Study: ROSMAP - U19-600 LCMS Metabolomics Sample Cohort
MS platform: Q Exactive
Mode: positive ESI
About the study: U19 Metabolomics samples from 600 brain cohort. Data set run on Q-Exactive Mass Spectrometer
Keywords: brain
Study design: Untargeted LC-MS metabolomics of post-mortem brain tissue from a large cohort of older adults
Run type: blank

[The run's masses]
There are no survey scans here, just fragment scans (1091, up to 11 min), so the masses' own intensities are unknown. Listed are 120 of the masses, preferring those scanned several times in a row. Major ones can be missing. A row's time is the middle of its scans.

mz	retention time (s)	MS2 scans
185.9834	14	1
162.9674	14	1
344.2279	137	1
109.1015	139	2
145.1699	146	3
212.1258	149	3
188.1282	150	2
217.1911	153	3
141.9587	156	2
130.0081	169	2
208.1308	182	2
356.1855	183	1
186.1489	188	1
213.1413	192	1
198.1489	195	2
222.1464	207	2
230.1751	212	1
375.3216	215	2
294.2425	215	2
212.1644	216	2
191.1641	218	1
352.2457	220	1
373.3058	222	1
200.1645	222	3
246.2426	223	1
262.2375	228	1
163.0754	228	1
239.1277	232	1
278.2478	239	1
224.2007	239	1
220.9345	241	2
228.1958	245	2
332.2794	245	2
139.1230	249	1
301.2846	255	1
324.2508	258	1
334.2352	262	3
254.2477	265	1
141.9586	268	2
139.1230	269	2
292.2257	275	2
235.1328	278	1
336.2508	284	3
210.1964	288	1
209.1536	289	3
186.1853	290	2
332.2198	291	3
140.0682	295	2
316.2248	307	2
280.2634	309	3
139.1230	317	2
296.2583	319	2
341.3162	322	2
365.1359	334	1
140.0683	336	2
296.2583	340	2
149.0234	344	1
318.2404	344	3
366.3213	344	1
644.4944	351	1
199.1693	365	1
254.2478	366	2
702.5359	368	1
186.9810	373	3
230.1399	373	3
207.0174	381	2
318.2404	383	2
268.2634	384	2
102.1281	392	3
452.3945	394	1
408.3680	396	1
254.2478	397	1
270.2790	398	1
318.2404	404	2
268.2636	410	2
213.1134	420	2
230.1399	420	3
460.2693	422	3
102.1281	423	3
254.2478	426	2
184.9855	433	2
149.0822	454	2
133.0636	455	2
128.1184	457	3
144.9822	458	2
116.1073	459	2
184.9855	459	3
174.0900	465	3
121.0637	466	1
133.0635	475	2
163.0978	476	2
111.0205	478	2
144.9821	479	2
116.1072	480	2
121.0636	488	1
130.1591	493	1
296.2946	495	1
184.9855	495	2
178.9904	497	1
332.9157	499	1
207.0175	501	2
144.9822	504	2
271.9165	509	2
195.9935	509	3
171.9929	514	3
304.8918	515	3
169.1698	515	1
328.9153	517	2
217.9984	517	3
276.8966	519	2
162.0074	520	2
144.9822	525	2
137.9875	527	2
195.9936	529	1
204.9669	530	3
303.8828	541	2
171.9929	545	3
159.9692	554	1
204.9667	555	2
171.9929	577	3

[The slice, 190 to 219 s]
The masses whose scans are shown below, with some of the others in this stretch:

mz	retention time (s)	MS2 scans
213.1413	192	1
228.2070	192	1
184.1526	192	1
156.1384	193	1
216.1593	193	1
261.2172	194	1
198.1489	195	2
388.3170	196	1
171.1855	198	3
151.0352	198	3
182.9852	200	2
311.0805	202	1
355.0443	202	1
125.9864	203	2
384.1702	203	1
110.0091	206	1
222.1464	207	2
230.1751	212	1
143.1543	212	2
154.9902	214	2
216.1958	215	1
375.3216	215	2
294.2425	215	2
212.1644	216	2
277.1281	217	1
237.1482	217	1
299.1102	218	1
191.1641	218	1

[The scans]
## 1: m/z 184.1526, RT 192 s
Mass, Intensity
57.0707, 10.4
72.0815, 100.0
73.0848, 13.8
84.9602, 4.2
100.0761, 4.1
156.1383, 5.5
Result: Ion formula C10H19N2O+; adduct and structure open. What was isolated is the M+1 isotope of that ion.

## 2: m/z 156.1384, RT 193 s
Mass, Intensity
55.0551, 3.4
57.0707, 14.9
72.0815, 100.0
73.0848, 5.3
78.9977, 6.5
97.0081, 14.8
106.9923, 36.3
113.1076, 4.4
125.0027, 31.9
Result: Likely formula C9H17NO ([M+H]+, ion C9H18NO+).
Annotated peaks: 72.0815 C4H10N+ (loss of C5H8O); 57.0707 C4H9+ (loss of C5H9NO)

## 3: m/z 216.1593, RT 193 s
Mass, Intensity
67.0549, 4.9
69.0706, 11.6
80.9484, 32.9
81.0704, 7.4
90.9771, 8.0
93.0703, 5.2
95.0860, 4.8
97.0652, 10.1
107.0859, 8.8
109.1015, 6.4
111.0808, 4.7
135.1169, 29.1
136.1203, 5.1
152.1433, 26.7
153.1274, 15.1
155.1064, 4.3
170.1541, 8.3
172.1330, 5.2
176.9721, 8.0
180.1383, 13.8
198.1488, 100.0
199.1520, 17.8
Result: Likely formula C11H21NO3 ([M+H]+, ion C11H22NO3+).
Annotated peaks: 198.1488 C11H20NO2+ (loss of H2O); 180.1383 C11H18NO+ (loss of 2 H2O); 172.1330 C9H18NO2+ (loss of C2H4O); 170.1541 C10H20NO+ (loss of CH2O2); 155.1064 C9H15O2+ (loss of C2H7NO); 153.1274 C10H17O+ (loss of CH5NO2); 152.1433 C10H18N+ (loss of CH2O2 + H2O); 135.1169 C10H15+; 111.0808 C7H11O+ (loss of C4H11NO2); 109.1015 C8H13+ (loss of C3H9NO3); 107.0859 C8H11+; 97.0652 C6H9O+ (loss of C5H13NO2); 95.0860 C7H11+ (loss of C4H11NO3); 93.0703 C7H9+; 81.0704 C6H9+ (loss of C5H13NO3); 69.0706 C5H9+ (loss of C6H13NO3); 67.0549 C5H7+ (loss of C6H15NO3)
Structure candidates for C11H21NO3 [M+H]+, most likely first: 11-amino-11-oxoundecanoic acid, NC(=O)CCCCCCCCCC(=O)O (in silico) 0.17; something else 0.83

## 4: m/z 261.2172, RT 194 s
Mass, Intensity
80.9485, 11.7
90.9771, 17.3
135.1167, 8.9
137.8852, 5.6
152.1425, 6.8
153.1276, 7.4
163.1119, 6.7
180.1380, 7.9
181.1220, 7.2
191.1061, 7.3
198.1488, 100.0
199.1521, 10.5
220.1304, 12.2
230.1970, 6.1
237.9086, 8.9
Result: Best ion formula, uncertain: C13H29N2O3+. This ion alone may not settle the call.
Annotated peaks: 198.1488 C11H20NO2+; 180.1380 C11H18NO+; 153.1276 C10H17O+; 135.1167 C10H15+

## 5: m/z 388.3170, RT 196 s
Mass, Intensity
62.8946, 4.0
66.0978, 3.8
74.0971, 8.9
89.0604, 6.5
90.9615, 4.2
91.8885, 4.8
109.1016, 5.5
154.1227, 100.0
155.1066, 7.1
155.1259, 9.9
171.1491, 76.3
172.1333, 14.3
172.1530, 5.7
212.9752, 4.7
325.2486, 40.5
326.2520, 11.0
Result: By mass alone: 109.1016 C8H13+, 89.0604 C4H9O2+, 74.0971 C4H12N+. Tentative formulas, best first: C20H42N3O4+ 0.19. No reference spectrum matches.

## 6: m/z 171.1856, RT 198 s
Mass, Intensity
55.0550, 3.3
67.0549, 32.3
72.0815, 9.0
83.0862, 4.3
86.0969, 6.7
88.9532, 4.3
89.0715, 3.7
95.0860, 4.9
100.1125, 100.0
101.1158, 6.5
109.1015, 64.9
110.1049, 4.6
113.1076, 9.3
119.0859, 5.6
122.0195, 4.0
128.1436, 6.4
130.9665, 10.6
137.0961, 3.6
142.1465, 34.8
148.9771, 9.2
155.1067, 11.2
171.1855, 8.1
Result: Likely formula C10H22N2 ([M+H]+, ion C10H23N2+).
Annotated peaks: 171.1855 precursor; 128.1436 C8H18N+ (loss of C2H5N); 113.1076 C6H13N2+ (loss of C4H10); 100.1125 C6H14N+ (loss of C4H9N); 86.0969 C5H12N+ (loss of C5H11N); 83.0862 C6H11+ (loss of C4H12N2); 72.0815 C4H10N+ (loss of C6H13N); 67.0549 C5H7+

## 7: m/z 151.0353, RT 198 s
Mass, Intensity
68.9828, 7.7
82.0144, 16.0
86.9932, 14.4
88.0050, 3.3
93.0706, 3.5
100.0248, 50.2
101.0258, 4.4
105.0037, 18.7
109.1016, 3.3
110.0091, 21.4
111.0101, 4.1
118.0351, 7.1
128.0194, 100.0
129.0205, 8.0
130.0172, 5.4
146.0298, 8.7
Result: Reads as magnesium adduct ion (MgC5H7N2O2+).

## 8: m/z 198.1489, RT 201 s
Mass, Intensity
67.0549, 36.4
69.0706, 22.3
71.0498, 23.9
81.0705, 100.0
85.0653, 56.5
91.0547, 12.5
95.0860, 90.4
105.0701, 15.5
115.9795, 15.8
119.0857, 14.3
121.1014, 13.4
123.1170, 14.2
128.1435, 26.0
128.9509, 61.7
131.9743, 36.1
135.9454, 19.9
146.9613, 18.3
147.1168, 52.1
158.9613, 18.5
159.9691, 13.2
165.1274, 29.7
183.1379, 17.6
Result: Best ion formula, uncertain: C11H20NO2+. This scan alone may not settle the call.
Annotated peaks: 128.1435 C8H18N+ (loss of C3H2O2); 123.1170 C9H15+ (loss of C2H5NO2); 121.1014 C9H13+ (loss of C2H7NO2); 119.0857 C9H11+; 105.0701 C8H9+; 95.0860 C7H11+ (loss of C4H9NO2); 91.0547 C7H7+; 85.0653 C5H9O+ (loss of C6H11NO); 81.0705 C6H9+ (loss of C5H11NO2); 71.0498 C4H7O+ (loss of C7H13NO); 69.0706 C5H9+ (loss of C6H11NO2); 67.0549 C5H7+ (loss of C6H13NO2)

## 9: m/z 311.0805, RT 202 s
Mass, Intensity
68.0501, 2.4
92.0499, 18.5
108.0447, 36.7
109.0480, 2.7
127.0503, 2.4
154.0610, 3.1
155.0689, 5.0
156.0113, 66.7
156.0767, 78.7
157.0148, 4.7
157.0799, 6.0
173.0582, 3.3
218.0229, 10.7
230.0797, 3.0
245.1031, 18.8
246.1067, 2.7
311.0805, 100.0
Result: [M+H]+, C12H14N4O4S, COc1cc(NS(=O)(=O)c2ccc(N)cc2)nc(OC)n1, Sulfadimethoxine [level 2] Alternative with the same formula: Sulfadoxine (COc1ncnc(NS(=O)(=O)c2ccc(N)cc2)c1OC).
Annotated peaks: 311.0805 precursor; 245.1031 C12H13N4O2+ (loss of H2O2S); 218.0229 C6H8N3O4S+ (loss of C6H7N); 156.0767 C6H10N3O2+ (loss of C6H5NO2S); 156.0113 C6H6NO2S+ (loss of C6H9N3O2); 154.0610 C6H8N3O2+ (loss of C6H7NO2S); 127.0503 C5H7N2O2+ (loss of C7H8N2O2S); 108.0447 C6H6NO+; 92.0499 C6H6N+

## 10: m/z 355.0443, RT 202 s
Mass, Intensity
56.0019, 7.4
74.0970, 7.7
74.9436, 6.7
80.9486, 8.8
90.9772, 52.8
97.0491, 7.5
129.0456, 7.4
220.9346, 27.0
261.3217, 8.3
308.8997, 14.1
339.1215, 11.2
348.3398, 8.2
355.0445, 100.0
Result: Appears at about the same time as scan 9, and the two masses fit one molecule, C12H14N4O4S, as [M+H]+ there and [M+2Na-H]+ here. Going by this scan only: Likely inorganic or metal-containing ion. This scan alone may not settle the call.

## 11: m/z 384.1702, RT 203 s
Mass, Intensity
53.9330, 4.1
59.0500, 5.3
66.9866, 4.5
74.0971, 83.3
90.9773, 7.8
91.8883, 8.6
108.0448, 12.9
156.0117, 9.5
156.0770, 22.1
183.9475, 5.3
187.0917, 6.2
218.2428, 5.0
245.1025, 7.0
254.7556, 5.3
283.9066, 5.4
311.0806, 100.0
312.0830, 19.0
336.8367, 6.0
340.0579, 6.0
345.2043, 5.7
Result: By mass alone: 156.0770 C6H10N3O2+, 108.0448 C6H6NO+, 74.0971 C4H12N+. Formula: undetermined. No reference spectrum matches.

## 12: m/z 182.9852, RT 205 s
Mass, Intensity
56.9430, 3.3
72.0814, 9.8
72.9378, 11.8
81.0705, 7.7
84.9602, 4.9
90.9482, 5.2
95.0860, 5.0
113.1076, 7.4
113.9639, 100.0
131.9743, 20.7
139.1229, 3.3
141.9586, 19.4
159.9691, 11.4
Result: Likely inorganic or metal-containing ion.

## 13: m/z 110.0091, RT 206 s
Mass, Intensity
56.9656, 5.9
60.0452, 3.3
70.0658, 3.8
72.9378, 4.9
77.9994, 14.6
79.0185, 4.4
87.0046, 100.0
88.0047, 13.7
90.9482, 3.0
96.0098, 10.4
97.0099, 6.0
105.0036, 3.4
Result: Reads as magnesium adduct ion (MgC3H4NO2+).

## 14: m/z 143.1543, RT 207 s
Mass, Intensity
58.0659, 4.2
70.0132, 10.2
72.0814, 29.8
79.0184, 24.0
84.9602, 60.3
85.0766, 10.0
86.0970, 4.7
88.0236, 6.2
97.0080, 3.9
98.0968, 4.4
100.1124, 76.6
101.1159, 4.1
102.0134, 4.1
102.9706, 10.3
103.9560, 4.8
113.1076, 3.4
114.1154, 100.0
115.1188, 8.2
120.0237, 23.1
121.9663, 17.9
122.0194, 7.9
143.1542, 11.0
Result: Likely formula C8H18N2 ([M+H]+, ion C8H19N2+).
Annotated peaks: 143.1542 precursor; 100.1124 C6H14N+ (loss of C2H5N); 98.0968 C6H12N+ (loss of C2H7N); 86.0970 C5H12N+ (loss of C3H7N); 85.0766 C4H9N2+ (loss of C4H10); 72.0814 C4H10N+ (loss of C4H9N); 58.0659 C3H8N+ (loss of C5H11N)

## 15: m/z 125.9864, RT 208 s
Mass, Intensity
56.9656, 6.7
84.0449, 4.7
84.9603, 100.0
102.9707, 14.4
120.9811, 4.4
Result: Reads as calcium adduct ion (CaC3H4NO2+).

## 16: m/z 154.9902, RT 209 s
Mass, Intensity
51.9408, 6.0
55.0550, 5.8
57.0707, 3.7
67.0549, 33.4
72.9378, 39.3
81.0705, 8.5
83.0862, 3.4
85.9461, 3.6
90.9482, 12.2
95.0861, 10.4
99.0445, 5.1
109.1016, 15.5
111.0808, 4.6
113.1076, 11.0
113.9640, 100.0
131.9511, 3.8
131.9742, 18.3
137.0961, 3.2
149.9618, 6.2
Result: Reads as iron adduct ion (FeC4H7N2O+).

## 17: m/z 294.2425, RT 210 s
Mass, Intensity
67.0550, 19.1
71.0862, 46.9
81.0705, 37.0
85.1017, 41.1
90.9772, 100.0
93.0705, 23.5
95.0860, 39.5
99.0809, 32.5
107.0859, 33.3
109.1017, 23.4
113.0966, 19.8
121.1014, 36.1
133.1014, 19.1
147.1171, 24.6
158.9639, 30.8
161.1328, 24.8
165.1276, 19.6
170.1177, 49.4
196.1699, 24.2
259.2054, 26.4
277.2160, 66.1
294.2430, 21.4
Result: Best ion formula, uncertain: C18H32NO2+.
Annotated peaks: 294.2430 precursor; 277.2160 C18H29O2+ (loss of NH3); 259.2054 C18H27O+ (loss of H2O + NH3); 196.1699 C12H22NO+ (loss of C6H10O); 170.1177 C9H16NO2+ (loss of C9H16); 165.1276 C11H17O+ (loss of C7H15NO); 161.1328 C12H17+ (loss of C6H15NO2); 147.1171 C11H15+ (loss of C7H17NO2); 133.1014 C10H13+ (loss of C8H19NO2); 121.1014 C9H13+ (loss of C9H19NO2); 113.0966 C7H13O+ (loss of C11H19NO); 109.1017 C8H13+ (loss of C10H19NO2); 107.0859 C8H11+ (loss of C10H21NO2); 99.0809 C6H11O+ (loss of C12H21NO); 95.0860 C7H11+ (loss of C11H21NO2); 93.0705 C7H9+; 85.1017 C6H13+; 81.0705 C6H9+; 71.0862 C5H11+; 67.0550 C5H7+

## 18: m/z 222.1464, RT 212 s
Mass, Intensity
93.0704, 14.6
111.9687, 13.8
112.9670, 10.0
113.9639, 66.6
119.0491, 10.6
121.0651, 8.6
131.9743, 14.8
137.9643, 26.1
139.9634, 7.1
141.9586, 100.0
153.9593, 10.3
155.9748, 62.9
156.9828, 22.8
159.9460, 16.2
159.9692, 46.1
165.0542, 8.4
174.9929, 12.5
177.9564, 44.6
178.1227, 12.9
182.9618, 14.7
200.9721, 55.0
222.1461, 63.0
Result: Ion formula C11H21NNaO2+; adduct and structure open. This ion alone may not settle the call. Some main peaks are unassigned, so the spectrum may be mixed.

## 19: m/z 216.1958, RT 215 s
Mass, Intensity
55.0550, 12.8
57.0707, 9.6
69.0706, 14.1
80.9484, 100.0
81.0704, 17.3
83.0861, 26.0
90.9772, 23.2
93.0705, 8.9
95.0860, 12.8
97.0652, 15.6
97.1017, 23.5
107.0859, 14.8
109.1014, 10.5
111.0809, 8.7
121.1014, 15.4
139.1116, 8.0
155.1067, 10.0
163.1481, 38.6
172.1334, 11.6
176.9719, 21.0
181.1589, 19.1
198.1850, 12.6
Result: Likely formula C12H22O2 ([M+NH4]+, ion C12H26NO2+). This scan alone may not settle the call.
Annotated peaks: 198.1850 C12H24NO+ (loss of H2O); 181.1589 C12H21O+ (loss of H2O + NH3); 172.1334 C9H18NO2+ (loss of C3H8); 163.1481 C12H19+ (loss of 2 H2O + NH3); 139.1116 C9H15O+; 121.1014 C9H13+; 111.0809 C7H11O+; 109.1014 C8H13+; 107.0859 C8H11+; 97.1017 C7H13+ (loss of C5H13NO2); 97.0652 C6H9O+; 95.0860 C7H11+; 93.0705 C7H9+; 83.0861 C6H11+ (loss of C6H15NO2); 81.0704 C6H9+; 69.0706 C5H9+ (loss of C7H17NO2); 57.0707 C4H9+ (loss of C8H17NO2); 55.0550 C4H7+ (loss of C8H19NO2)

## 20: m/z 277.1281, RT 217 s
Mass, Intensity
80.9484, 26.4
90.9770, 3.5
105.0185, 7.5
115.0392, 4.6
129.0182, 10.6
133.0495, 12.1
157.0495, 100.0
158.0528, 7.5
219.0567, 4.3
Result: [M+H]+ of C12H20O7, probably Triethyl citrate, CCOC(=O)CC(O)(CC(=O)OCC)C(=O)OCC.
Annotated peaks: 157.0495 C7H9O4+ (loss of C5H12O3); 133.0495 C5H9O4+ (loss of C7H12O3); 129.0182 C5H5O4+ (loss of C7H16O3); 115.0392 C5H7O3+ (loss of C7H14O4); 105.0185 C3H5O4+ (loss of C9H16O3)
Structure candidates for C12H20O7 [M+H]+, most likely first: Triethyl citrate, CCOC(=O)CC(O)(CC(=O)OCC)C(=O)OCC 0.85; something else 0.15

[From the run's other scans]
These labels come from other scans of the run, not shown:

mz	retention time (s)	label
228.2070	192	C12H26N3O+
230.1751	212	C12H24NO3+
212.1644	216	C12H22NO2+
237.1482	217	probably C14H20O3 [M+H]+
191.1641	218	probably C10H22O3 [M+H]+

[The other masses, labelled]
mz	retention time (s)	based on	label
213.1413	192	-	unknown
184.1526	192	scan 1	perhaps an isotope peak of C10H19N2O+
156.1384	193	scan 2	probably C9H17NO [M+H]+
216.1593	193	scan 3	probably C11H21NO3 [M+H]+
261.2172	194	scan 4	tentatively C13H29N2O3+
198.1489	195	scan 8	tentatively C11H20NO2+
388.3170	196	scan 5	unknown
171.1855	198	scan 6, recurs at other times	probably C10H22N2 [M+H]+ (perhaps background, or a peak's tail)
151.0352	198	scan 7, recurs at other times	probably a magnesium adduct ion (perhaps background, or a peak's tail)
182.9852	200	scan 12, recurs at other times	probably an inorganic or metal-containing ion (perhaps background, or a peak's tail)
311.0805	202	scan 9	putatively Sulfadimethoxine or an isomer, C12H14N4O4S [M+H]+, often an added standard
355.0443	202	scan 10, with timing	probably [M+2Na-H]+ of the molecule that gives 311.0805 (putatively Sulfadimethoxine or an isomer), often an added standard
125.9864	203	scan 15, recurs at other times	probably a calcium adduct ion (perhaps background, or a peak's tail)
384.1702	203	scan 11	unknown
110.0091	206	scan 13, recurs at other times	probably a magnesium adduct ion (perhaps background, or a peak's tail)
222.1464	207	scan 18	probably C11H21NNaO2+ (the spectrum may be mixed)
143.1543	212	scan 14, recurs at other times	probably C8H18N2 [M+H]+ (perhaps background, or a peak's tail)
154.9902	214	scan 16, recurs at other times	probably an iron adduct ion (perhaps background, or a peak's tail)
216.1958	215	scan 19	probably C12H22O2 [M+NH4]+
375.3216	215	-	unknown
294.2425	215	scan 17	tentatively C18H32NO2+
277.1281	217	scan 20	likely Triethyl citrate, C12H20O7 [M+H]+, usually a lab contaminant
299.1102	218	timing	probably [M+Na]+ of the molecule that gives 277.1281 (likely Triethyl citrate), usually a lab contaminant

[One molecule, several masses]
- At 202 s, 2 masses probably come from one molecule, putatively Sulfadimethoxine or an isomer (C12H14N4O4S), often an added standard: 311.0805 [M+H]+ and 355.0443 [M+2Na-H]+.
- At 217 s, 2 masses probably come from one molecule, likely Triethyl citrate (C12H20O7), usually a lab contaminant: 277.1281 [M+H]+ and 299.1102 [M+Na]+.